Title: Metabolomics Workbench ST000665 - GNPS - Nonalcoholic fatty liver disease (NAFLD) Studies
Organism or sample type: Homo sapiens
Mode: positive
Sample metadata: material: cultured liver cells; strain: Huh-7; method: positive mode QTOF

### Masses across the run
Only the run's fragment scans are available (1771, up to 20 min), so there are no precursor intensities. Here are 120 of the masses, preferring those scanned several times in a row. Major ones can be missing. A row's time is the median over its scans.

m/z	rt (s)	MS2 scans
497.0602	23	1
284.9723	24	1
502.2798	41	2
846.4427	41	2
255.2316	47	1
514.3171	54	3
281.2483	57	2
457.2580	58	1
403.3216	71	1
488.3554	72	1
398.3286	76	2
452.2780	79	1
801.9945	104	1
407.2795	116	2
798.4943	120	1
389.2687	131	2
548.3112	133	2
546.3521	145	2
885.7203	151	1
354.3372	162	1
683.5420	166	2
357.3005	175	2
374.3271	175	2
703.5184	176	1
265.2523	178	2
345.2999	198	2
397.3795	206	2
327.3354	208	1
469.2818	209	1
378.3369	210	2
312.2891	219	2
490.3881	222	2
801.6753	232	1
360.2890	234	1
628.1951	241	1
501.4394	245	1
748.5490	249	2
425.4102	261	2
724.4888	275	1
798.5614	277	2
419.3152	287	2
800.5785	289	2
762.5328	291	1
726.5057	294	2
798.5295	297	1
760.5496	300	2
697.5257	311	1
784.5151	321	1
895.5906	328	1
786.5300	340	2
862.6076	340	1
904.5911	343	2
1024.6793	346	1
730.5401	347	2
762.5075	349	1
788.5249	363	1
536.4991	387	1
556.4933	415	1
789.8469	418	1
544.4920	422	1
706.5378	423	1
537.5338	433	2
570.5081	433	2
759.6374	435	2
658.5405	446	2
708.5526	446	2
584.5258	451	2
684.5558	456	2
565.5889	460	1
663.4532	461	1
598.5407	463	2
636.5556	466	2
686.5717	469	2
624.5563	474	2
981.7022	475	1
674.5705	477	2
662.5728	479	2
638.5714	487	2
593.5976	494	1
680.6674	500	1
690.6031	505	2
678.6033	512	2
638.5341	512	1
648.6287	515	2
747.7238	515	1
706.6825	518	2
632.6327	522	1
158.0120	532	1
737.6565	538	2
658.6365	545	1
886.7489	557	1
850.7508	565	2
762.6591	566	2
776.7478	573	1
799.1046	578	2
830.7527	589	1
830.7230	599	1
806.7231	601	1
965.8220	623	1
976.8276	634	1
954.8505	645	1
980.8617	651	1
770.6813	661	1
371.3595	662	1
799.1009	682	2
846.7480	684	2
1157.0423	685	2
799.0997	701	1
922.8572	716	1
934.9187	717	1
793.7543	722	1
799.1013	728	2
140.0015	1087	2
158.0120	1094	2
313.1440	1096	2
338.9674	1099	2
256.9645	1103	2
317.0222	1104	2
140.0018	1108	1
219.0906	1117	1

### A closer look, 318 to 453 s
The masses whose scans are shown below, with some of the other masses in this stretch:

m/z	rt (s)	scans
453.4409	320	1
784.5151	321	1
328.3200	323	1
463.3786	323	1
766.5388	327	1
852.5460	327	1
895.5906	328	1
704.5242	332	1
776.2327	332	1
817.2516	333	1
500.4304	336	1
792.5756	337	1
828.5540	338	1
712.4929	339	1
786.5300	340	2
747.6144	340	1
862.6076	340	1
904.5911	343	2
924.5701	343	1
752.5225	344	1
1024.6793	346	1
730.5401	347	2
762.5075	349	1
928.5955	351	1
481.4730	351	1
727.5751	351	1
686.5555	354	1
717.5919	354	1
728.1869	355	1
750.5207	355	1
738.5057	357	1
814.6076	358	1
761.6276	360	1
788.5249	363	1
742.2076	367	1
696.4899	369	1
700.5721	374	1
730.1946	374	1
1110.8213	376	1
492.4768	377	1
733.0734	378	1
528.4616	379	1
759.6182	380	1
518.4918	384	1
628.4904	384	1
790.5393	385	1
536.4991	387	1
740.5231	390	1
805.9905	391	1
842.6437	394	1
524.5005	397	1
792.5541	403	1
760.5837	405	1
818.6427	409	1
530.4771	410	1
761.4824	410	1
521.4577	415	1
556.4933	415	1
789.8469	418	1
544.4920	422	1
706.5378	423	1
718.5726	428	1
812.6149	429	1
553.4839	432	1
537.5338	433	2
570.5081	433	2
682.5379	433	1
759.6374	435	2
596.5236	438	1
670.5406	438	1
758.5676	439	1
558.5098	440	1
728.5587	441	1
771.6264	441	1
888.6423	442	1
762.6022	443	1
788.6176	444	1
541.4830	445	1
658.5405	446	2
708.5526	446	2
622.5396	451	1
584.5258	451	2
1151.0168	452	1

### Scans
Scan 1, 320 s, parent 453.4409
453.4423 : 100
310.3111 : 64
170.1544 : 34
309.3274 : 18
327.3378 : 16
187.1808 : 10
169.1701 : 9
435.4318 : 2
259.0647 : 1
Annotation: Tentatively N-[2-(octanoylamino)ethyl]octadecanamide, CCCCCCCCCCCCCCCCCC(=O)NCCNC(=O)CCCCCCC or a related isomer (C28H56N2O2, [M+H]+). (p = 0.57).
Peak assignments:
169.1701 C10H21N2+
170.1544 C10H20NO+
187.1808 C10H23N2O+
309.3274 C20H41N2+ (C8H16O2 lost)
310.3111 C20H40NO+ (C8H17NO lost)
327.3378 C20H43N2O+ (C8H14O lost)
453.4423 precursor

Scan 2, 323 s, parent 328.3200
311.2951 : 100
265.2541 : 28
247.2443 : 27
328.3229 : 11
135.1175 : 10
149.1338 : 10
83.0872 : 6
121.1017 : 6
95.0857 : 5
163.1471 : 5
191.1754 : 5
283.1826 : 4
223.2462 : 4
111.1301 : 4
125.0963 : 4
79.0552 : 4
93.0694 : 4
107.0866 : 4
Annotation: Likely the lipid FA 18:1 ethyl ester (C20H38O2, [M+NH4]+). (p = 0.71).
Peak assignments:
95.0857 C7H11+
121.1017 C9H13+
135.1175 C10H15+
265.2541 C18H33O+
311.2951 C20H39O2+ (NH3 lost)
328.3229 precursor

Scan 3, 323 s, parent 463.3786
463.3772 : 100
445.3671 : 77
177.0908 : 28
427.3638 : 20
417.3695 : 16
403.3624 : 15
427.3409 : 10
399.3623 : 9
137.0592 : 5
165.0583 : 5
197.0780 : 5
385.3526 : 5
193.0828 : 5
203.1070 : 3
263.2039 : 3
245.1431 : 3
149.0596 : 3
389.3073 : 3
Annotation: C29H51O4+; most likely C29H50O4 as [M+H]+. No structure assigned. This scan alone may not settle the call. (p = 0.70).
Peak assignments:
137.0592 C8H9O2+
177.0908 C11H13O2+
203.1070 C13H15O2+
399.3623 C28H47O+ (CH2O2 + H2O lost)
445.3671 C29H49O3+ (H2O lost)
463.3772 precursor
Candidates for C29H50O4 [M+H]+, with the chance of each:
CC(=O)C12OC(C)(CCCC(C)CCCC(C)CCCC(C)C)CCC1(O)C(=O)C(C)=C2C, p=0.08
Alpha-Tocospiro A, CC(=O)C1(O)C(C)=C(C)C(=O)C12CCC(C)(CCCC(C)CCCC(C)CCCC(C)C)O2, p=0.05
CC1=C(C)C(=O)C2(CCC(C)(O)CCCC(C)CCCC(C)CCCC(C)C)OC2(C)C1=O, p=0.03
not listed, p=0.84

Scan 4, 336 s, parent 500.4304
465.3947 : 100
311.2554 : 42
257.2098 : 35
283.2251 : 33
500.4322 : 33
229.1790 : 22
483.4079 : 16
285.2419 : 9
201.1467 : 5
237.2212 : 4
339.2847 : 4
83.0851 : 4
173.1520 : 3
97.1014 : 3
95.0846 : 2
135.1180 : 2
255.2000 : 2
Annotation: diacylglycerol; DG 26:1; C29H54O5; [M+NH4]+. Only the total of carbons and double bonds is known.
Peak assignments:
229.1790 C13H25O3+
237.2212 C16H29O+
257.2098 C15H29O3+
285.2419 C17H33O3+
465.3947 C29H53O4+ (H2O + NH3 lost)
483.4079 C29H55O5+ (NH3 lost)
500.4322 precursor

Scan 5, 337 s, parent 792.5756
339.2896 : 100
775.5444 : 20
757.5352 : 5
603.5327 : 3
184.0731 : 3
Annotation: C42H83NO10P+; most likely C42H79O10P as [M+NH4]+. No structure assigned. (p = 0.97).
Peak assignments:
339.2896 C21H39O3+
757.5352 C42H78O9P+ (H2O + NH3 lost)
775.5444 C42H80O10P+ (NH3 lost)

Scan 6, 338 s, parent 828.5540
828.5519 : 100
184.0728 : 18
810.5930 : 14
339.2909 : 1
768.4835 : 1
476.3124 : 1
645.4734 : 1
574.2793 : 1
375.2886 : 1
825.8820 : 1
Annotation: Fragments are those of a phosphatidylcholine. Mass fits PC 40:9, C48H78NO8P, as [M+H]+. Sum composition; the individual chains are not resolved.
Peak assignments:
184.0728 C5H15NO4P+
339.2909 C21H39O3+
476.3124 C24H47NO6P+
828.5519 precursor

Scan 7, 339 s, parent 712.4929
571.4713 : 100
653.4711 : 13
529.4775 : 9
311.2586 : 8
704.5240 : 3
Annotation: Lipid: PE 34:4 (C39H70NO8P, [M+H]+). Only the total of carbons and double bonds is known.
Peak assignments:
311.2586 C19H35O3+
571.4713 C37H63O4+ (C2H8NO4P lost)

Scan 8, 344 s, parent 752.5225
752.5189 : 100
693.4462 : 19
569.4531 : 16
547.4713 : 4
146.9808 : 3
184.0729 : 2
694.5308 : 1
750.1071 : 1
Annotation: C40H76NNaO8P+; most likely C40H76NO8P as [M+Na]+. No structure assigned. (p = 0.98).
Peak assignments:
693.4462 C37H67NaO8P+ (C3H9N lost)
752.5189 precursor

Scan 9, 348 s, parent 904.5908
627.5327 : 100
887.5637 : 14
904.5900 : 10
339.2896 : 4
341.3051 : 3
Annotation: C47H87NO13P+; most likely C47H83O13P as [M+NH4]+. No structure assigned. (p = 1.00).
Peak assignments:
627.5327 C41H71O4+
887.5637 C47H84O13P+ (NH3 lost)
904.5900 precursor

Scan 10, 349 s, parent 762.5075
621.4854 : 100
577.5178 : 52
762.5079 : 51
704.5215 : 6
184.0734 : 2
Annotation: Level 3: PE 38:7 | C43H72NO8P | [M+H]+. Sum composition; the individual chains are not resolved.
Peak assignments:
577.5178 C37H69O4+ (C6H4NO4P lost)
762.5079 precursor

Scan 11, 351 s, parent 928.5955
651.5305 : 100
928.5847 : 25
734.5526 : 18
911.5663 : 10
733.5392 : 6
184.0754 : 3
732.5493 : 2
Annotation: Lipid: PI 40:6 (C49H83O13P, [M+NH4]+).
Peak assignments:
734.5526 C43H77NO6P+ (C6H10O7 lost)
911.5663 C49H84O13P+ (NH3 lost)
928.5847 precursor

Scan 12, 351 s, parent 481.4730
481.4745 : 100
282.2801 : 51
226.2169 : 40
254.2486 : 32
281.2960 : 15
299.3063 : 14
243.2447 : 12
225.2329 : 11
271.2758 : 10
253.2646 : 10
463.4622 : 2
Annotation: C30H61N2O2+; most likely C30H60N2O2 as [M+H]+. No structure assigned. (p = 0.98).
Peak assignments:
225.2329 C14H29N2+
226.2169 C14H28NO+
243.2447 C14H31N2O+
253.2646 C16H33N2+
254.2486 C16H32NO+
271.2758 C16H35N2O+
281.2960 C18H37N2+
282.2801 C18H36NO+ (C12H25NO lost)
299.3063 C18H39N2O+ (C12H22O lost)
481.4745 precursor
Candidates for C30H60N2O2 [M+H]+, with the chance of each:
CCCCCCCCCCCCCCCC(=O)NCCNC(=O)CCCCCCCCCCC (in silico), p=0.20
N-[2-(tetradecanoylamino)ethyl]tetradecanamide, CCCCCCCCCCCCCC(=O)NCCNC(=O)CCCCCCCCCCCCC, p=0.09
not listed, p=0.71

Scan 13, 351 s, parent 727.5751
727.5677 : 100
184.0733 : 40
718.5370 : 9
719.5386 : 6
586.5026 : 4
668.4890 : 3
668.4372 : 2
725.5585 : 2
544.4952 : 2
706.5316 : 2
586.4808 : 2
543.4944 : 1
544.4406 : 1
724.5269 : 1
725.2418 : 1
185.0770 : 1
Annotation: SM 36:3;O2, C41H79N2O6P, [M+H]+; sphingomyelin by its class-specific fragments.
Peak assignments:
184.0733 C5H15NO4P+
727.5677 precursor

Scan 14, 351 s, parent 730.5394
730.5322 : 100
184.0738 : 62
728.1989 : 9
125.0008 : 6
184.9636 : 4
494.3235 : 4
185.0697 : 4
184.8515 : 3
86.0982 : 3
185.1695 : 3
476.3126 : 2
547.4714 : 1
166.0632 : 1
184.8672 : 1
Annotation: Appears at about the same time as scan 8, and together they fit one molecule, C40H76NO8P, as [M+Na]+ there and [M+H]+ here. PC 32:2, C40H76NO8P, [M+H]+; phosphatidylcholine by its class-specific fragments.
Peak assignments:
125.0008 C2H6O4P+
184.0738 C5H15NO4P+
494.3235 C24H49NO7P+
730.5322 precursor

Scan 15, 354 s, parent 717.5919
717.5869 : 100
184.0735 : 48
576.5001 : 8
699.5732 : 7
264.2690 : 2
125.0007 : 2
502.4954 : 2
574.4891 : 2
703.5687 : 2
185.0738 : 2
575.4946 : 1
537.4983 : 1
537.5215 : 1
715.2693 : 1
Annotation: [M+H]+ of SM 35:1;O2, C40H81N2O6P (rule-based lipid annotation).
Peak assignments:
125.0007 C2H6O4P+
184.0735 C5H15NO4P+
264.2690 C18H34N+
717.5869 precursor

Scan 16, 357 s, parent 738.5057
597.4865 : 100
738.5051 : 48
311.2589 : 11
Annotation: phosphatidylethanolamine; PE 36:5; C41H72NO8P; [M+H]+. Sum composition; the individual chains are not resolved.
Peak assignments:
311.2589 C19H35O3+
738.5051 precursor

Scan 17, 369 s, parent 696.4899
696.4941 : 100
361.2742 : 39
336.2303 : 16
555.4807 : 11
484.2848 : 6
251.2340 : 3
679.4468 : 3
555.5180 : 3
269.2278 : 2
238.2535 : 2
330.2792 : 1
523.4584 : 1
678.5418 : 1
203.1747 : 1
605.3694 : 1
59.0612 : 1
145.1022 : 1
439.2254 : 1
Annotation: Ion formula C39H71NO7P+; adduct and structure open. (p = 0.99). Class: Glycerophospholipids.
Peak assignments:
269.2278 C20H29+
336.2303 C16H35NO4P+
361.2742 C23H37O3+
484.2848 C25H43NO6P+
555.4807 C37H63O3+ (C2H8NO4P lost)
696.4941 precursor

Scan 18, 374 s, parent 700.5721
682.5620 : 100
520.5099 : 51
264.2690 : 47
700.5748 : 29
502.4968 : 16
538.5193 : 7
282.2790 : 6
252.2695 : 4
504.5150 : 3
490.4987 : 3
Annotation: HexCer 18:1;O2/16:0, C40H77NO8, [M+H]+; hexosylceramide by its class-specific fragments. Double-bond positions are not determined.
Peak assignments:
264.2690 C18H34N+
282.2790 C18H36NO+
502.4968 C34H64NO+ (C6H14O7 lost)
520.5099 C34H66NO2+ (C6H12O6 lost)
538.5193 C34H68NO3+ (C6H10O5 lost)
682.5620 C40H76NO7+ (H2O lost)
700.5748 precursor

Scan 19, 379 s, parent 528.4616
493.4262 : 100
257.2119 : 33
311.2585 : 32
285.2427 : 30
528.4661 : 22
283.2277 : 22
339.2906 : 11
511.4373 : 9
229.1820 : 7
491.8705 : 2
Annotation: Lipid: DG 28:1 (C31H58O5, [M+NH4]+).
Peak assignments:
257.2119 C15H29O3+
283.2277 C17H31O3+
285.2427 C17H33O3+
311.2585 C19H35O3+
339.2906 C21H39O3+ (C10H23NO2 lost)
493.4262 C31H57O4+ (H2O + NH3 lost)
511.4373 C31H59O5+ (NH3 lost)
528.4661 precursor

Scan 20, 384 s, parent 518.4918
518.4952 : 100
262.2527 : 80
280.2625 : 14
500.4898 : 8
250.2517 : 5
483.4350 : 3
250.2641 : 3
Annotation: C34H64NO2+; most likely C34H65NO3 as [M+H-H2O]+. No structure assigned. (p = 0.97).
Peak assignments:
250.2517 C17H32N+
262.2527 C18H32N+
280.2625 C18H34NO+
518.4952 precursor

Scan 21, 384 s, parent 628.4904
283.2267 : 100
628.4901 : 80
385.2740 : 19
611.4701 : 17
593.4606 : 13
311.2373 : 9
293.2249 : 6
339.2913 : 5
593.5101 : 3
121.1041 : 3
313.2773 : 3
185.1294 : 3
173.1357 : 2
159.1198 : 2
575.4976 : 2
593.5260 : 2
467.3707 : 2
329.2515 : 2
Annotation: The fragments point to diacylglycerol: DG 14:1_22:6, C39H62O5, [M+NH4]+.
Peak assignments:
283.2267 C17H31O3+
293.2249 C22H29+
311.2373 C22H31O+
339.2913 C21H39O3+
385.2740 C25H37O3+
593.4606 C39H61O4+ (H2O + NH3 lost)
611.4701 C39H63O5+ (NH3 lost)
628.4901 precursor

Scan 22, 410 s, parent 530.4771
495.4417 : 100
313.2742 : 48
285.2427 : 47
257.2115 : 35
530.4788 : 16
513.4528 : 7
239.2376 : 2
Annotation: [M+NH4]+ of DG 28:0, C31H60O5 (rule-based lipid annotation).
Peak assignments:
257.2115 C15H29O3+
285.2427 C17H33O3+
313.2742 C19H37O3+
495.4417 C31H59O4+ (H2O + NH3 lost)
513.4528 C31H61O5+ (NH3 lost)
530.4788 precursor

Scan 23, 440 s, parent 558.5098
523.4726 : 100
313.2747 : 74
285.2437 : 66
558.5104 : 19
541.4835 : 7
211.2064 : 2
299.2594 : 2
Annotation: [M+NH4]+ of DG 14:0_16:0, C33H64O5 (rule-based lipid annotation).
Peak assignments:
285.2437 C17H33O3+
313.2747 C19H37O3+
523.4726 C33H63O4+ (H2O + NH3 lost)
541.4835 C33H65O5+ (NH3 lost)
558.5104 precursor

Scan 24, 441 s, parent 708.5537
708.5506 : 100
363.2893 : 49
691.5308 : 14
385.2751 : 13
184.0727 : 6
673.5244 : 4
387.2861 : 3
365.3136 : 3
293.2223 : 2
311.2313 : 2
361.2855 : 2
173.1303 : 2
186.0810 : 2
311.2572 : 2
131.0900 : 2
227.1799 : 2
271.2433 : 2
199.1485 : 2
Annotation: Level 3: DG 20:3_22:6 | C45H70O5 | [M+NH4]+.
Peak assignments:
363.2893 C23H39O3+
385.2751 C25H37O3+
691.5308 C45H71O5+ (NH3 lost)
708.5506 precursor

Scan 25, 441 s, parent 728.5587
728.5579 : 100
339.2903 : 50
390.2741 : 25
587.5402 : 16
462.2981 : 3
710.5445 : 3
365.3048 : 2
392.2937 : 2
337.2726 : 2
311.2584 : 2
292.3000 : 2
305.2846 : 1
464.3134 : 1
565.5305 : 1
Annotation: Ion formula C41H79NO7P+; adduct and structure open. (p = 1.00).
Peak assignments:
311.2584 C19H35O3+
337.2726 C21H37O3+
339.2903 C21H39O3+
365.3048 C23H41O3+
462.2981 C23H45NO6P+
587.5402 C39H71O3+ (C2H8NO4P lost)
710.5445 C41H77NO6P+ (H2O lost)
728.5579 precursor

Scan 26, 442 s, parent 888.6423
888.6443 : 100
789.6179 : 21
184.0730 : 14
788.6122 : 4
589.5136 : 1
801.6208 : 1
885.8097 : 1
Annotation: Lipid: PC 44:7 (C52H90NO8P, [M+H]+).
Peak assignments:
184.0730 C5H15NO4P+
789.6179 C48H86O6P+ (C4H5NO2 lost)
888.6443 precursor

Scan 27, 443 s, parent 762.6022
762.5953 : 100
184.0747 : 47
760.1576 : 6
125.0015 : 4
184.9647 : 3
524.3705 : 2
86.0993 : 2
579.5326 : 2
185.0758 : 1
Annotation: Fragments are those of a phosphatidylcholine. Mass fits PC 34:0, C42H84NO8P, as [M+H]+.
Peak assignments:
184.0747 C5H15NO4P+
524.3705 C26H55NO7P+
762.5953 precursor

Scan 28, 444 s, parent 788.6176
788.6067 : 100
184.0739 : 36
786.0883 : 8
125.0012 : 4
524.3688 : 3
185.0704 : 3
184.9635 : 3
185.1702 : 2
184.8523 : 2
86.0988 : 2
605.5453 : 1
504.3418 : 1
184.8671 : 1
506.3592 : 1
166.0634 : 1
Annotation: PC 36:1, C44H86NO8P, [M+H]+; phosphatidylcholine by its class-specific fragments.
Peak assignments:
184.0739 C5H15NO4P+
524.3688 C26H55NO7P+

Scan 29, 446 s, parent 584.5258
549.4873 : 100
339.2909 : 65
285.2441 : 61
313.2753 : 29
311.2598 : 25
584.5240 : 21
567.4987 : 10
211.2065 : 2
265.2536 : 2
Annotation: [M+NH4]+ of DG 32:1, C35H66O5 (rule-based lipid annotation).
Peak assignments:
285.2441 C17H33O3+
311.2598 C19H35O3+
313.2753 C19H37O3+
339.2909 C21H39O3+
549.4873 C35H65O4+ (H2O + NH3 lost)
567.4987 C35H67O5+ (NH3 lost)
584.5240 precursor

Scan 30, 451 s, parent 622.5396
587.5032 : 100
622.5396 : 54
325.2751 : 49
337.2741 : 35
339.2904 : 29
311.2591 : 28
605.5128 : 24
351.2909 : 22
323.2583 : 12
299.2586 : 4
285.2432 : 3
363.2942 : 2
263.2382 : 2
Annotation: Level 3: DG 35:3 | C38H68O5 | [M+NH4]+. Only the total of carbons and double bonds is known.
Peak assignments:
311.2591 C19H35O3+
323.2583 C20H35O3+
325.2751 C20H37O3+
337.2741 C21H37O3+
339.2904 C21H39O3+
351.2909 C22H39O3+
587.5032 C38H67O4+ (H2O + NH3 lost)
605.5128 C38H69O5+ (NH3 lost)
622.5396 precursor

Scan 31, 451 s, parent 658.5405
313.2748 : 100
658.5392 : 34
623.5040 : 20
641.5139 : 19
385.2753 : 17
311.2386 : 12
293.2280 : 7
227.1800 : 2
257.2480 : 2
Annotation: Level 3: DG 16:0_22:6 | C41H68O5 | [M+NH4]+.
Peak assignments:
293.2280 C22H29+
311.2386 C22H31O+
313.2748 C19H37O3+
385.2753 C25H37O3+
623.5040 C41H67O4+ (H2O + NH3 lost)
641.5139 C41H69O5+ (NH3 lost)
658.5392 precursor

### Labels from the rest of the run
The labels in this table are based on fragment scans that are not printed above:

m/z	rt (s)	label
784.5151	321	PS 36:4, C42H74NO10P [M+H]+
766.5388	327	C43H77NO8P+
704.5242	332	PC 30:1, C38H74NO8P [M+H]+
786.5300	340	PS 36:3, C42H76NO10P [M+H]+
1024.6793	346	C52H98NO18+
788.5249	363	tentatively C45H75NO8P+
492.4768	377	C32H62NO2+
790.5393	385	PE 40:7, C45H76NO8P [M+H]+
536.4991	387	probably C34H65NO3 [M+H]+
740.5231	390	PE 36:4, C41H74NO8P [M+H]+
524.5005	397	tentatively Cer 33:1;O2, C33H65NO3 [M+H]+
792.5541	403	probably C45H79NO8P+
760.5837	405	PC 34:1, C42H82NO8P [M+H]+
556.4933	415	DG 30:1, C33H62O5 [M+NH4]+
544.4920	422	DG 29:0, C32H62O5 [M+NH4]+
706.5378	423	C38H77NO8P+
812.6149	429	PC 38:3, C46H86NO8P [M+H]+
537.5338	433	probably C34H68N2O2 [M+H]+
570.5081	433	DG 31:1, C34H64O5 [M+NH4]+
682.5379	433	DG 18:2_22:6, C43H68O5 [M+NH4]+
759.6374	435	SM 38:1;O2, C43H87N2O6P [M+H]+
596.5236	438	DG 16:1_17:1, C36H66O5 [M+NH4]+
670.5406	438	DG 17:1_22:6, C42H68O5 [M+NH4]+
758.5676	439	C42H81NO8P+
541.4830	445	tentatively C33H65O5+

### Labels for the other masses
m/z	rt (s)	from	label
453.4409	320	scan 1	tentatively N-[2-(octanoylamino)ethyl]octadecanamide or an isomer, C28H56N2O2 [M+H]+, usually a lab contaminant
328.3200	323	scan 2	likely FA 18:1 ethyl ester, C20H38O2 [M+NH4]+
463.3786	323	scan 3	probably C29H50O4 [M+H]+
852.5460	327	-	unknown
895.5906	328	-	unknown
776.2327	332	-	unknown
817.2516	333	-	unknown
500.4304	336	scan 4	DG 26:1, C29H54O5 [M+NH4]+
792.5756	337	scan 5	probably C42H79O10P [M+NH4]+
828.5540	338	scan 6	PC 40:9, C48H78NO8P [M+H]+
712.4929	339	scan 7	PE 34:4, C39H70NO8P [M+H]+
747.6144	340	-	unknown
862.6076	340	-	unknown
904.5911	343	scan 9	probably C47H83O13P [M+NH4]+
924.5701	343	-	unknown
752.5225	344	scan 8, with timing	probably [M+Na]+ of the molecule that gives 730.5401 (PC 32:2)
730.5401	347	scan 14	PC 32:2, C40H76NO8P [M+H]+
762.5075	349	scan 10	PE 38:7, C43H72NO8P [M+H]+
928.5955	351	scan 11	PI 40:6, C49H83O13P [M+NH4]+
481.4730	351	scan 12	probably C30H60N2O2 [M+H]+
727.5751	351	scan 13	SM 36:3;O2, C41H79N2O6P [M+H]+
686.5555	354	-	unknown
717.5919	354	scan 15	SM 35:1;O2, C40H81N2O6P [M+H]+
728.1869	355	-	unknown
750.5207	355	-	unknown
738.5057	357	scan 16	PE 36:5, C41H72NO8P [M+H]+
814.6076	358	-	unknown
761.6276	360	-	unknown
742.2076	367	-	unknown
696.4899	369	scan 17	C39H71NO7P+
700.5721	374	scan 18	HexCer 18:1;O2/16:0, C40H77NO8 [M+H]+
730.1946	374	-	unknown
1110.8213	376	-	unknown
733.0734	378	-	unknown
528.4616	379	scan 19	DG 28:1, C31H58O5 [M+NH4]+
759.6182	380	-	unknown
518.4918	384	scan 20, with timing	probably [M+H-H2O]+ of the molecule that gives 536.4991 (C34H65NO3)
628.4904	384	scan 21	DG 14:1_22:6, C39H62O5 [M+NH4]+
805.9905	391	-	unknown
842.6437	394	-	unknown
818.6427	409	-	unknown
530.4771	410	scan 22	DG 28:0, C31H60O5 [M+NH4]+
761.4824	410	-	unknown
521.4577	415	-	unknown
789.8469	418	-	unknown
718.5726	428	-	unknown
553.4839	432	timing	probably [M+H]+ of the molecule that gives 570.5081 (DG 31:1)
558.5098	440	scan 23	DG 14:0_16:0, C33H64O5 [M+NH4]+
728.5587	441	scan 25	C41H79NO7P+
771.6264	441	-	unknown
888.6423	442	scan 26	PC 44:7, C52H90NO8P [M+H]+
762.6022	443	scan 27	PC 34:0, C42H84NO8P [M+H]+
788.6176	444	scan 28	PC 36:1, C44H86NO8P [M+H]+
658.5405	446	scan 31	DG 16:0_22:6, C41H68O5 [M+NH4]+
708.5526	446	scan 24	DG 20:3_22:6, C45H70O5 [M+NH4]+
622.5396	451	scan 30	DG 35:3, C38H68O5 [M+NH4]+
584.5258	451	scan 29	DG 32:1, C35H66O5 [M+NH4]+
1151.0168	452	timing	probably [2M+NH4]+ of the molecule that gives 584.5258 (DG 32:1)

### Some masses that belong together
- At 347 s, 2 masses probably come from one molecule, PC 32:2 (C40H76NO8P): 730.5401 [M+H]+ and 752.5225 [M+Na]+.
- At 387 s, 2 masses probably come from one molecule, C34H65NO3: 536.4991 [M+H]+ and 518.4918 [M+H-H2O]+.
- At 433 s, 2 masses probably come from one molecule, DG 31:1 (C34H64O5): 570.5081 [M+NH4]+ and 553.4839 [M+H]+.
- At 451 s, 2 masses probably come from one molecule, DG 32:1 (C35H66O5): 584.5258 [M+NH4]+ and 1151.0168 [2M+NH4]+.